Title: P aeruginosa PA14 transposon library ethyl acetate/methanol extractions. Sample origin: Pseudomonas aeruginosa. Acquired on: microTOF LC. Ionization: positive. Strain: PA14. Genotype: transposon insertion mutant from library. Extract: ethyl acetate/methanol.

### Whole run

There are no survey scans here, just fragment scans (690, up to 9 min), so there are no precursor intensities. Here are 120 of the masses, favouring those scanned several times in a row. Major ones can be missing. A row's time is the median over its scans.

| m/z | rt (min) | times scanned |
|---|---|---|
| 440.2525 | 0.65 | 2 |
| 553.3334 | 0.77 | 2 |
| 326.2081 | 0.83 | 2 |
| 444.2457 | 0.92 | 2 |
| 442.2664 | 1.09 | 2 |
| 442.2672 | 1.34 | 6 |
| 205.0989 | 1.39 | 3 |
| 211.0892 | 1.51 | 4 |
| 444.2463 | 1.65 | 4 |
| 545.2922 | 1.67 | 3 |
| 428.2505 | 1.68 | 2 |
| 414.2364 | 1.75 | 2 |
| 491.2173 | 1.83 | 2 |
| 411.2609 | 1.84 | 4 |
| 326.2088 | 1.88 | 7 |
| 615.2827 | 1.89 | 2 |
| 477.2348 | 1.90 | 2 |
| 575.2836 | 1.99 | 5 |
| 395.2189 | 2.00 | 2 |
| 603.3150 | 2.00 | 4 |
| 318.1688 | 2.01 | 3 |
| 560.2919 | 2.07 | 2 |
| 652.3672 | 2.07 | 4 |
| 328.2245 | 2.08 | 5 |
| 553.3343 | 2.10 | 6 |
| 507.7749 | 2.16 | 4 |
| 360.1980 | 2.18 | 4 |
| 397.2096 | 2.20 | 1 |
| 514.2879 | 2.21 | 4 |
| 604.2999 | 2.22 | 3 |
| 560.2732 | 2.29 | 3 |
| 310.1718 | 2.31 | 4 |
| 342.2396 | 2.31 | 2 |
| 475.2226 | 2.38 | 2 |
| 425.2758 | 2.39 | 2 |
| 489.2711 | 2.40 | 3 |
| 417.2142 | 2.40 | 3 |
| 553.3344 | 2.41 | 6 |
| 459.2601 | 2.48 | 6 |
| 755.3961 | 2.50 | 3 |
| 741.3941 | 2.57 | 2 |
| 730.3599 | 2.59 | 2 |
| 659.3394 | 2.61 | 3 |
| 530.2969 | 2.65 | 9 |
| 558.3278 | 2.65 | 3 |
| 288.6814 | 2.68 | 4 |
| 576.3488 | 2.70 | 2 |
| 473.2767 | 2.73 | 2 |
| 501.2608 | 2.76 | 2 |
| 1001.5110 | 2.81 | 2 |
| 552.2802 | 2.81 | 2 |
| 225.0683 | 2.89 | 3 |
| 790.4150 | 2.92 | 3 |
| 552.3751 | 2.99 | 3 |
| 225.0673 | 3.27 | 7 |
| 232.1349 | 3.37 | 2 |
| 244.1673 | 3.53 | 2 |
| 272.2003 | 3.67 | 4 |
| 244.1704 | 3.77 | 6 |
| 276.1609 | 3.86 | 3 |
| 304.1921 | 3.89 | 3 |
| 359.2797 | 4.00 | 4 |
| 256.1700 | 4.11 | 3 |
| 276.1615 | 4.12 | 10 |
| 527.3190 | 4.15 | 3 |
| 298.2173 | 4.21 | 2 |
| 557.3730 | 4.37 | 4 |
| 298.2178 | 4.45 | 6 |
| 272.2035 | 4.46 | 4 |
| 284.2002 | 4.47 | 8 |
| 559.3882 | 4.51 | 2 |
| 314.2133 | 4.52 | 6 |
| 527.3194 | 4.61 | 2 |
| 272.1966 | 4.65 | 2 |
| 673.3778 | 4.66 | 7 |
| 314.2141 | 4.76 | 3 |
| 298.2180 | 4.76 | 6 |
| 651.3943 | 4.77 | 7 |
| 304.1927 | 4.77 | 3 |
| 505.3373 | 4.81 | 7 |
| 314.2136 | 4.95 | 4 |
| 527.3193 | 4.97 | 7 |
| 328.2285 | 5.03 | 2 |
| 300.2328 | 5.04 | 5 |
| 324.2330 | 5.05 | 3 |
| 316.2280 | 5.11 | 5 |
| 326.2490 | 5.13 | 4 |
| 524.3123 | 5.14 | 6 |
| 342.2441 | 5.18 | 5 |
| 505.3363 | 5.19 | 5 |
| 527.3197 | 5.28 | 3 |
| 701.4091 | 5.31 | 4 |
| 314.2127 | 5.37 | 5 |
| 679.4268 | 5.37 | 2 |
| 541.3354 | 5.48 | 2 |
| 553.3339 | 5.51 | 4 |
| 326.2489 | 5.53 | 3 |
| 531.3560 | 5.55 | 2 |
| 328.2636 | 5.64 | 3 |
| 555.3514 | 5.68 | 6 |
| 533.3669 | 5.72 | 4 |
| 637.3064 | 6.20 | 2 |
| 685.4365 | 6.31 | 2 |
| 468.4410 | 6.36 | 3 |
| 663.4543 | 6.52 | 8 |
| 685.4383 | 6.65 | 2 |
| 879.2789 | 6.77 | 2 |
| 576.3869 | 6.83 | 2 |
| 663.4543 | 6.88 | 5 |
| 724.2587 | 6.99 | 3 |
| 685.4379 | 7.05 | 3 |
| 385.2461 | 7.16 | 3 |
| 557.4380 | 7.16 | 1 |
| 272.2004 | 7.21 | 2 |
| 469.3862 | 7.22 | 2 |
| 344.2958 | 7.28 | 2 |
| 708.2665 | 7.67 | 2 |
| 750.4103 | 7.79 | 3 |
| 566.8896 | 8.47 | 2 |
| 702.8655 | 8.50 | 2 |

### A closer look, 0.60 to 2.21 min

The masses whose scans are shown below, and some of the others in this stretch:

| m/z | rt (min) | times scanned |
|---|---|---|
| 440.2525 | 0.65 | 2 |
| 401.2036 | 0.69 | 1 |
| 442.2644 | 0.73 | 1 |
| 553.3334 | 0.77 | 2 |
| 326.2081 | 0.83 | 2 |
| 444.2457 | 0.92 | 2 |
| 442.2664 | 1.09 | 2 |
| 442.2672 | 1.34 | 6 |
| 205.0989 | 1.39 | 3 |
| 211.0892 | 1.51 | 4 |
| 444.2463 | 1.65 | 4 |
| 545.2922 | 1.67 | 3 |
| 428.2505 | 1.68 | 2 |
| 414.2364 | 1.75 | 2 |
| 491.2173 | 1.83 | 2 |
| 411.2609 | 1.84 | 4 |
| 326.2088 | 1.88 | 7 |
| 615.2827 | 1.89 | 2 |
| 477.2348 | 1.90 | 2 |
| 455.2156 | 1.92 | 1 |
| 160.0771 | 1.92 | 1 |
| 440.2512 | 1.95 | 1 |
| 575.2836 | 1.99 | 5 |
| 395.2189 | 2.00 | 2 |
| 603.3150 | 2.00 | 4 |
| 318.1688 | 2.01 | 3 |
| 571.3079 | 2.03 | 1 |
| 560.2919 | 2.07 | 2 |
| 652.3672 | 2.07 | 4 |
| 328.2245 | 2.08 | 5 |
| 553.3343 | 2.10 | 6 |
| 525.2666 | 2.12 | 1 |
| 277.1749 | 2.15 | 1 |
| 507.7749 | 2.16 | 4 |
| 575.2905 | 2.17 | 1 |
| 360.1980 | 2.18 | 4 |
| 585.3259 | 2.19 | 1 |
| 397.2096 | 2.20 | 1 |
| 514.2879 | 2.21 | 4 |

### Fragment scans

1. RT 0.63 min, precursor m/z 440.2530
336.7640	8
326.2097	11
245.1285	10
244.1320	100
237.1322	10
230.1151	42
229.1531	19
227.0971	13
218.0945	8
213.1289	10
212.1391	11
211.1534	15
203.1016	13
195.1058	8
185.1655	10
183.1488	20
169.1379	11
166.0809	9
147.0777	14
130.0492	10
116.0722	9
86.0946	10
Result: C20H34N5O6+; most likely C20H33N5O6 as [M+H]+. No structure assigned. A better scan would help confirm this.
Structure candidates for C20H33N5O6 [M+H]+, most likely first: CC(C)C(NC(=O)C1CCCN1)C(=O)N1CCCC1C(=O)NC(CCC(N)=O)C(=O)O (in silico): 0.19 | something else: 0.81
Fragment ions: 245.1285 C14H17N2O2+ | 229.1531 C11H21N2O3+ | 227.0971 C5H15N4O6+ | 213.1289 C15H17O+ | 212.1391 C10H18N3O2+ | 211.1534 C10H19N4O+ | 203.1016 C8H15N2O4+ | 185.1655 C10H21N2O+ | 183.1488 C10H19N2O+ | 166.0809 C4H12N3O4+ | 147.0777 C5H11N2O3+ | 130.0492 C5H8NO3+ | 116.0722 C5H10NO2+ | 86.0946 C5H12N+

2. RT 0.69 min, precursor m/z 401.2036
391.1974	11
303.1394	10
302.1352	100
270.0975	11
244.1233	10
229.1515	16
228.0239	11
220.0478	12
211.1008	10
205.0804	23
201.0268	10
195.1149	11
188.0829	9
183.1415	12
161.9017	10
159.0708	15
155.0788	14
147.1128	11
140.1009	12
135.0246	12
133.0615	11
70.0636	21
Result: C17H29N4O7+; most likely C17H28N4O7 as [M+H]+. No structure assigned. A better scan would help confirm this.
Structure candidates for C17H28N4O7 [M+H]+, most likely first: CC(C)C(N)C(=O)N1CCCC1C(=O)NCC(=O)NC(CCC(=O)O)C(=O)O (in silico): 0.16 | something else: 0.84
Fragment ions: 302.1352 C12H20N3O6+ (loss of C5H9NO) | 270.0975 C12H16NO6+ | 228.0239 C7H6N3O6+ | 205.0804 C7H13N2O5+ | 188.0829 C10H10N3O+ | 147.1128 C6H15N2O2+ | 133.0615 C4H9N2O3+ | 70.0636 C4H8N+

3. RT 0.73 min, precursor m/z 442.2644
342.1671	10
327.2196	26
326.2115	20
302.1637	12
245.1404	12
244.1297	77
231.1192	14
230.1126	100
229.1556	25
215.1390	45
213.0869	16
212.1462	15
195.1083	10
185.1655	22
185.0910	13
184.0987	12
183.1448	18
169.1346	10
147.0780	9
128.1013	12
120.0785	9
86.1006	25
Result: C20H36N5O6+; most likely C20H35N5O6 as [M+H]+. No structure assigned. A better scan would help confirm this.
Fragment ions: 342.1671 C15H24N3O6+ | 244.1297 C10H18N3O4+ | 230.1126 C9H16N3O4+ | 229.1556 C11H21N2O3+ | 215.1390 C10H19N2O3+ | 213.0869 C9H13N2O4+ | 195.1083 C5H15N4O4+ | 185.1655 C10H21N2O+ | 185.0910 C8H13N2O3+ | 169.1346 C9H17N2O+ | 147.0780 C5H11N2O3+

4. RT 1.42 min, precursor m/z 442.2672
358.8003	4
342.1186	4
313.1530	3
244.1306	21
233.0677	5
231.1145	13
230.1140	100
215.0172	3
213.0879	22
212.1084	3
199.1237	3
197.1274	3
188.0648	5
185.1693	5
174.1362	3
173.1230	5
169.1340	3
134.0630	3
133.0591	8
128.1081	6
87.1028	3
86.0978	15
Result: C20H36N5O6+; most likely C20H35N5O6 as [M+H]+. No structure assigned.
Structure candidates for C20H35N5O6 [M+H]+, most likely first: CCC(C)C(N)C(=O)NC(C(=O)N1CCCC1C(=O)NC(CC(N)=O)C(=O)O)C(C)C (in silico): 0.06 | CC(C)CC(N)C(=O)NC(C(=O)N1CCCC1C(=O)NC(CC(N)=O)C(=O)O)C(C)C (in silico): 0.04 | something else: 0.90
Fragment ions: 244.1306 C10H18N3O4+ | 233.0677 C10H9N4O3+ | 230.1140 C9H16N3O4+ | 213.0879 C9H13N2O4+ | 188.0648 C6H10N3O4+ | 128.1081 C7H14NO+ | 86.0978 C5H12N+

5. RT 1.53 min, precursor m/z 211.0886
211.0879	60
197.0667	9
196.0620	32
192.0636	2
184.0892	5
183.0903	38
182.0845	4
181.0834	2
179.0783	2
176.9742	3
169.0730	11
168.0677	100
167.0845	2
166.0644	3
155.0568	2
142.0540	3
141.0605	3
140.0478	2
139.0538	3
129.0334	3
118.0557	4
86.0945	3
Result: [M+H]+ of C13H10N2O, probably Pyocyanin, C[n+]1c2ccccc2nc2c([O-])cccc21.
Structure candidates for C13H10N2O [M+H]+, most likely first: Pyocyanin, C[n+]1c2ccccc2nc2c([O-])cccc21: 0.89 | something else: 0.11
Fragment ions: 211.0879 precursor | 183.0903 C12H11N2+ (loss of CO)

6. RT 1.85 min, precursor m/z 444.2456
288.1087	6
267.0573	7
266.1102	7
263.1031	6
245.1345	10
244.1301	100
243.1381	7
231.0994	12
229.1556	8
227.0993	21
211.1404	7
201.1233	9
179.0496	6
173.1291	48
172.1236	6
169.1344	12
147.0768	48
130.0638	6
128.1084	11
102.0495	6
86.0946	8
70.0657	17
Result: C19H34N5O7+; most likely C19H33N5O7 as [M+H]+. No structure assigned. A better scan would help confirm this.
Fragment ions: 288.1087 C12H18NO7+ | 266.1102 C7H16N5O6+ | 244.1301 C10H18N3O4+ | 243.1381 C16H19O2+ | 229.1556 C11H21N2O3+ | 227.0993 C5H15N4O6+ | 211.1404 C6H19N4O4+ | 201.1233 C9H17N2O3+ | 179.0496 C13H7O+ | 173.1291 C8H17N2O2+ | 169.1344 C9H17N2O+ | 147.0768 C5H11N2O3+ | 130.0638 C9H8N+ | 128.1084 C7H14NO+ | 86.0946 C5H12N+ | 70.0657 C4H8N+

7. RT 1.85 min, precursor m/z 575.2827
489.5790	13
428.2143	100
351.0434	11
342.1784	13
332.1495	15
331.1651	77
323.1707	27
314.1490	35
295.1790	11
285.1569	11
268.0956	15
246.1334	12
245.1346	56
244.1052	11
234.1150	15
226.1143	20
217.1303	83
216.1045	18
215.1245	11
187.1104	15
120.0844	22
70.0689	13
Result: Likely NC(=O)CCC(NC(=O)C1CCCN1C(=O)C1CCCN1C(=O)C(N)Cc1ccccc1)C(=O)NC(CO)C(=O)O or a close isomer (C27H38N6O8, [M+H]+). A better scan would help confirm this.
Fragment ions: 332.1495 C18H22NO5+ | 331.1651 C18H23N2O4+ | 226.1143 C5H16N5O5+ | 217.1303 C8H17N4O3+ | 215.1245 C7H15N6O2+

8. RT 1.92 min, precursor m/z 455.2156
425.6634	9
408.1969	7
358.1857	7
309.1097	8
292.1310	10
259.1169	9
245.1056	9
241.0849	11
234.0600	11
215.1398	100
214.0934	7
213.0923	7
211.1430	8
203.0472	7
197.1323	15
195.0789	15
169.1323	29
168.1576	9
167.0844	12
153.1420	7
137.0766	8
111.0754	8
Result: C20H31N4O8+; most likely C20H30N4O8 as [M+H]+. No structure assigned. Class: Polypeptides. A better scan would help confirm this.
Structure candidates for C20H30N4O8 [M+H]+, most likely first: CC(C)C(NC(=O)C1CCCN1C(=O)C(CCC(=O)O)NC(=O)C1CCC(=O)N1)C(=O)O (in silico): 0.18 | something else: 0.82
Fragment ions: 358.1857 C17H28NO7+ (loss of C3H3N3O) | 241.0849 C15H13O3+ | 234.0600 C8H12NO7+ | 215.1398 C10H19N2O3+ | 214.0934 C6H16NO7+ | 213.0923 C14H13O2+ | 211.1430 C11H19N2O2+ | 197.1323 C15H17+ | 169.1323 C9H17N2O+ | 167.0844 C13H11+

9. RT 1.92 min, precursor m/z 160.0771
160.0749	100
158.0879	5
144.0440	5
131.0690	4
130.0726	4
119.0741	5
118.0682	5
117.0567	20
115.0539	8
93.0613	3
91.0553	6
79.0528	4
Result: C10H10NO+; most likely C10H9NO as [M+H]+. No structure assigned.
Structure candidates for C10H9NO [M+H]+, most likely first: Hydroxymethylquinoline, Cc1cc(O)c2ccccc2n1: 0.18 | 1,4a,5,5a-tetrahydrocyclopropa[f]indole-3-carbaldehyde, O=Cc1c[nH]c2c1=CC1CC1C=2: 0.04 | 1-methyl-2-quinolinone, Cn1c(=O)ccc2ccccc21: 0.04 | something else: 0.74
Fragment ions: 160.0749 precursor | 144.0440 C9H6NO+ (loss of CH4) | 115.0539 C9H7+ (loss of CH3NO) | 91.0553 C7H7+ (loss of C3H3NO) | 79.0528 C6H7+ (loss of C4H3NO)

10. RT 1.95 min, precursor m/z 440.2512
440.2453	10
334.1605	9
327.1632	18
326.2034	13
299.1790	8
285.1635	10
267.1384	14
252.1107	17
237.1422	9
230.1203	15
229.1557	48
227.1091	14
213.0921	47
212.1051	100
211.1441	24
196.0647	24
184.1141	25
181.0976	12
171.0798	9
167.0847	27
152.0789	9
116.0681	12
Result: C20H34N5O6+; most likely C20H33N5O6 as [M+H]+. No structure assigned. A better scan would help confirm this.
Structure candidates for C20H33N5O6 [M+H]+, most likely first: CCC(C)C(N)C(=O)N1CCCC1C(=O)NC(CC(N)=O)C(=O)N1CCCC1C(=O)O (in silico): 0.05 | CC(C)CC(N)C(=O)N1CCCC1C(=O)NC(CC(N)=O)C(=O)N1CCCC1C(=O)O (in silico): 0.05 | something else: 0.90
Fragment ions: 440.2453 precursor | 327.1632 C14H23N4O5+ | 326.2034 C11H28N5O6+ | 252.1107 C10H14N5O3+ | 237.1422 C9H21N2O5+ | 229.1557 C11H21N2O3+ | 227.1091 C15H15O2+ | 213.0921 C14H13O2+ | 211.1441 C11H19N2O2+ | 184.1141 C13H14N+ | 181.0976 C9H13N2O2+ | 171.0798 C12H11O+ | 167.0847 C13H11+

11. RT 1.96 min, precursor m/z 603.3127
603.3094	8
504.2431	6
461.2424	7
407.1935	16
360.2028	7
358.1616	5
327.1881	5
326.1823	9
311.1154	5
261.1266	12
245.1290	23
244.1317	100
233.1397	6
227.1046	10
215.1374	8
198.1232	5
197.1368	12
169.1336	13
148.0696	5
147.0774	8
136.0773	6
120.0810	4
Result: Ion formula probably C29H43N6O8+. A better scan would help confirm this.
Structure candidates for C29H42N6O8 [M+H]+, most likely first: CC(C)C(N)C(=O)N1CCCC1C(=O)NC(Cc1ccc(O)cc1)C(=O)N1CCCC1C(=O)NC(CCC(N)=O)C(=O)O: 0.26 | something else: 0.74
Fragment ions: 603.3094 precursor | 504.2431 C24H34N5O7+ (loss of C5H9NO) | 261.1266 C19H17O+ | 245.1290 C14H17N2O2+ | 198.1232 C9H16N3O2+ | 169.1336 C9H17N2O+ | 147.0774 C5H11N2O3+ | 136.0773 C8H10NO+ | 120.0810 C8H10N+

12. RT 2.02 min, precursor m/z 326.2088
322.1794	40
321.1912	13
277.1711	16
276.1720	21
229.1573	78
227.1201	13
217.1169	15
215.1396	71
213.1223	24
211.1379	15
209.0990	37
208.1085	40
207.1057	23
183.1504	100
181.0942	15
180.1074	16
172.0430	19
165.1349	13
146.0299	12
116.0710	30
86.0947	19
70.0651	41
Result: C16H28N3O4+; most likely C16H27N3O4 as [M+H]+. No structure assigned. A better scan would help confirm this.
Structure candidates for C16H27N3O4 [M+H]+, most likely first: Ile-Pro-Pro, CCC(C)C(N)C(=O)N1CCCC1C(=O)N1CCCC1C(=O)O: 0.20 | Leu-Pro-Pro, CC(C)CC(N)C(=O)N1CCCC1C(=O)N1CCCC1C(=O)O: 0.19 | something else: 0.61
Fragment ions: 276.1720 C15H22N3O2+ | 227.1201 C14H15N2O+ | 217.1169 C9H17N2O4+ | 215.1396 C10H19N2O3+ | 213.1223 C10H17N2O3+ | 208.1085 C10H14N3O2+ | 183.1504 C10H19N2O+ | 116.0710 C5H10NO2+ | 86.0947 C5H12N+ | 70.0651 C4H8N+

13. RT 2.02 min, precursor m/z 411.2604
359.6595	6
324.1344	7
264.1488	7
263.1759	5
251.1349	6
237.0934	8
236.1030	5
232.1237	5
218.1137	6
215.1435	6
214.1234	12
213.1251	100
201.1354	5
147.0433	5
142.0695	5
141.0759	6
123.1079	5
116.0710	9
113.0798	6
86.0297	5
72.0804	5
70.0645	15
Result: [M+H]+ of C20H34N4O5; a weak lead is CC(C)C(N)C(=O)NC(C(=O)N1CCCC1C(=O)N1CCCC1C(=O)O)C(C)C or something close to it.
Fragment ions: 264.1488 C17H18N3+ | 263.1759 C15H23N2O2+ | 251.1349 C8H19N4O5+ | 236.1030 C11H14N3O3+ | 218.1137 C8H16N3O4+ | 215.1435 C15H19O+ | 214.1234 C14H16NO+ | 201.1354 C8H17N4O2+ | 147.0433 C9H7O2+ | 141.0759 C5H9N4O+ | 116.0710 C5H10NO2+ | 72.0804 C4H10N+ | 70.0645 C4H8N+

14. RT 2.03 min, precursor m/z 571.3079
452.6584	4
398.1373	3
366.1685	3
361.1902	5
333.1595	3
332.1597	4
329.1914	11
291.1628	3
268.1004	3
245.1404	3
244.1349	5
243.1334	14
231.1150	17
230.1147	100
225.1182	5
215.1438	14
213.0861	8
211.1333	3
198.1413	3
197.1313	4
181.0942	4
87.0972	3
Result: C25H43N6O9+; most likely C25H42N6O9 as [M+H]+. No structure assigned. A better scan would help confirm this.
Structure candidates for C25H42N6O9 [M+H]+, most likely first: CCC(C)C(NC(=O)C(N)CCC(=O)O)C(=O)NC(C(=O)N1CCCC1C(=O)NC(CC(N)=O)C(=O)O)C(C)C: 0.40 | something else: 0.60
Fragment ions: 230.1147 C9H16N3O4+ | 225.1182 C6H17N4O5+ | 215.1438 C15H19O+ | 197.1313 C15H17+ | 181.0942 C4H13N4O4+

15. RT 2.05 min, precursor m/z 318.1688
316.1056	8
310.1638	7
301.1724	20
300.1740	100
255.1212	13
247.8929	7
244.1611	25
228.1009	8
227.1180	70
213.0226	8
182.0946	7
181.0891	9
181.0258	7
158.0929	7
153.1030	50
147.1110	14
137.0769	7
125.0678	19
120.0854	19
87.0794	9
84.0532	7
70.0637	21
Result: Ion formula probably C18H24NO4+. A better scan would help confirm this. Much of the strong signal is not assigned to this ion.

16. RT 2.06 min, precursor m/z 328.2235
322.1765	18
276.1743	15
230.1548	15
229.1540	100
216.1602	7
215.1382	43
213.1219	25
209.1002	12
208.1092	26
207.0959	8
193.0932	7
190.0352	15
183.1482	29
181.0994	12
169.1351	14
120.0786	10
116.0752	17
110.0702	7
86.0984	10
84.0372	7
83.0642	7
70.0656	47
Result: C16H30N3O4+; most likely C16H29N3O4 as [M+H]+. No structure assigned.
Structure candidates for C16H29N3O4 [M+H]+, most likely first: Diprotin B, CC(C)CC(NC(=O)C1CCCN1C(=O)C(N)C(C)C)C(=O)O: 0.14 | CCC(C)C(NC(=O)C1CCCN1C(=O)C(N)C(C)C)C(=O)O: 0.10 | something else: 0.76
Fragment ions: 229.1540 C11H21N2O3+ (loss of C5H9NO) | 216.1602 C11H22NO3+ | 215.1382 C10H19N2O3+ | 213.1219 C10H17N2O3+ | 183.1482 C10H19N2O+ | 181.0994 C14H13+ | 169.1351 C9H17N2O+ | 110.0702 C5H8N3+ | 70.0656 C4H8N+

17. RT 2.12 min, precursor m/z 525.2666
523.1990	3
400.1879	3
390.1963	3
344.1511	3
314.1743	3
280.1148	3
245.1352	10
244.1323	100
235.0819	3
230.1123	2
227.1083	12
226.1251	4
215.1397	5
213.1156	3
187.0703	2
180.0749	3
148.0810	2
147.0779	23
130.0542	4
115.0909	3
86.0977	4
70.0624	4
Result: C23H37N6O8+; most likely C23H36N6O8 as [M+H]+. No structure assigned.
Structure candidates for C23H36N6O8 [M+H]+, most likely first: CC(C)CC(NC(=O)CNC(=O)C1CCC(=O)N1)C(=O)N1CCCC1C(=O)NC(CCC(N)=O)C(=O)O (in silico): 0.06 | CCC(C)C(NC(=O)CNC(=O)C1CCC(=O)N1)C(=O)N1CCCC1C(=O)NC(CCC(N)=O)C(=O)O (in silico): 0.04 | something else: 0.90
Fragment ions: 244.1323 C15H18NO2+ | 215.1397 C10H19N2O3+ | 147.0779 C5H11N2O3+ | 86.0977 C5H12N+

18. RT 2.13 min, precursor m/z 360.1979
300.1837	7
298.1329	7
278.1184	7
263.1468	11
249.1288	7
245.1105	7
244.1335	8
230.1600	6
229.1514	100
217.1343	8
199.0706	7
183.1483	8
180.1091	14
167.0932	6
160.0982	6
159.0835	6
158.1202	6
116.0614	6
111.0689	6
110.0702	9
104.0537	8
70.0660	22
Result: Ion formula probably C16H30N3O4S+. A better scan would help confirm this.
Structure candidates for C16H29N3O4S [M+H]+, most likely first: Met-Pro-Ile, CCC(C)C(NC(=O)C1CCCN1C(=O)C(N)CCSC)C(=O)O: 0.11 | Met-Pro-Leu, CSCCC(N)C(=O)N1CCCC1C(=O)NC(CC(C)C)C(=O)O: 0.06 | Ile-Pro-Met, CCC(C)C(N)C(=O)N1CCCC1C(=O)NC(CCSC)C(=O)O: 0.03 | Met-Ile-Pro, CCC(C)C(NC(=O)C(N)CCSC)C(=O)N1CCCC1C(=O)O: 0.03 | Leu-Pro-Met, CSCCC(NC(=O)C1CCCN1C(=O)C(N)CC(C)C)C(=O)O: 0.03 | something else: 0.74
Fragment ions: 245.1105 C14H17N2S+ | 244.1335 C15H18NO2+ | 230.1600 C12H24NOS+ | 199.0706 C8H11N2O4+ | 183.1483 C10H19N2O+ | 160.0982 C7H14NO3+ | 159.0835 C8H15OS+ | 110.0702 C5H8N3+ | 104.0537 C4H10NS+ | 70.0660 C4H8N+

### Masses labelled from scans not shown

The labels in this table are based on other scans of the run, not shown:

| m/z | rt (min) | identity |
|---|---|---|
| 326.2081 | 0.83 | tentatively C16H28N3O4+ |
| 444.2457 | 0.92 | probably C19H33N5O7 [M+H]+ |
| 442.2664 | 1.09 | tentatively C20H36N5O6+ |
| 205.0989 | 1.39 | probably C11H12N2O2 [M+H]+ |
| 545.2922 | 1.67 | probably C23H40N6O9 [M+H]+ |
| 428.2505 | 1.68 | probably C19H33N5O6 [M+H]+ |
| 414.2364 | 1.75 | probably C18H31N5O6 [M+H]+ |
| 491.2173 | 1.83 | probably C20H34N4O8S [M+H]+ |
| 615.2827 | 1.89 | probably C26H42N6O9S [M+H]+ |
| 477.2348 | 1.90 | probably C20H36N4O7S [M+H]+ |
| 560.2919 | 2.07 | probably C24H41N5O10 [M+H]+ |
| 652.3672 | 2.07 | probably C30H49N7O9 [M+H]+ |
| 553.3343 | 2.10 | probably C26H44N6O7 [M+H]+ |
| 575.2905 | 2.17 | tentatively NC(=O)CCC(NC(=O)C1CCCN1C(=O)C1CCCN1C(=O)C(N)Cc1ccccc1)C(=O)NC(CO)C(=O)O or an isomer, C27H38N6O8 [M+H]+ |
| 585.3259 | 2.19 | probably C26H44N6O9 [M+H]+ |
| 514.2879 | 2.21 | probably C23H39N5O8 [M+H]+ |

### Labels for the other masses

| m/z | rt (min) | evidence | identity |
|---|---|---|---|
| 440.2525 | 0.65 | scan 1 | probably C20H33N5O6 [M+H]+ |
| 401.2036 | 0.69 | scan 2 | probably C17H28N4O7 [M+H]+ |
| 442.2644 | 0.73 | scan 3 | probably C20H35N5O6 [M+H]+ |
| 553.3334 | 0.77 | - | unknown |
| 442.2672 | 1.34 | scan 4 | probably C20H35N5O6 [M+H]+ |
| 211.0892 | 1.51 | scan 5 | likely Pyocyanin, C13H10N2O [M+H]+ |
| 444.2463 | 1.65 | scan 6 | probably C19H33N5O7 [M+H]+ |
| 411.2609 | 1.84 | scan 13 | tentatively CC(C)C(N)C(=O)NC(C(=O)N1CCCC1C(=O)N1CCCC1C(=O)O)C(C)C or an isomer, C20H34N4O5 [M+H]+ |
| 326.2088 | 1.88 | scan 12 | probably C16H27N3O4 [M+H]+ |
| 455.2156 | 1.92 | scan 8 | probably C20H30N4O8 [M+H]+ |
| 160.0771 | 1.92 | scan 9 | probably C10H9NO [M+H]+ |
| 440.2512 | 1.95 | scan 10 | probably C20H33N5O6 [M+H]+ |
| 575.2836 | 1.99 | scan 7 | likely NC(=O)CCC(NC(=O)C1CCCN1C(=O)C1CCCN1C(=O)C(N)Cc1ccccc1)C(=O)NC(CO)C(=O)O or an isomer, C27H38N6O8 [M+H]+ |
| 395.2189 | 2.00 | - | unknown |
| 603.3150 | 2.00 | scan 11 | tentatively C29H43N6O8+ |
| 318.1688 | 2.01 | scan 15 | tentatively C18H24NO4+ (the spectrum may be mixed) |
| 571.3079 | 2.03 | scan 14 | probably C25H42N6O9 [M+H]+ |
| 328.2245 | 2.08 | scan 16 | probably C16H29N3O4 [M+H]+ |
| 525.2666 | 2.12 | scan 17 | probably C23H36N6O8 [M+H]+ |
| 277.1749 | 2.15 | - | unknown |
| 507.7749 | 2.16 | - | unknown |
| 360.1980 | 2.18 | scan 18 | tentatively C16H30N3O4S+ |
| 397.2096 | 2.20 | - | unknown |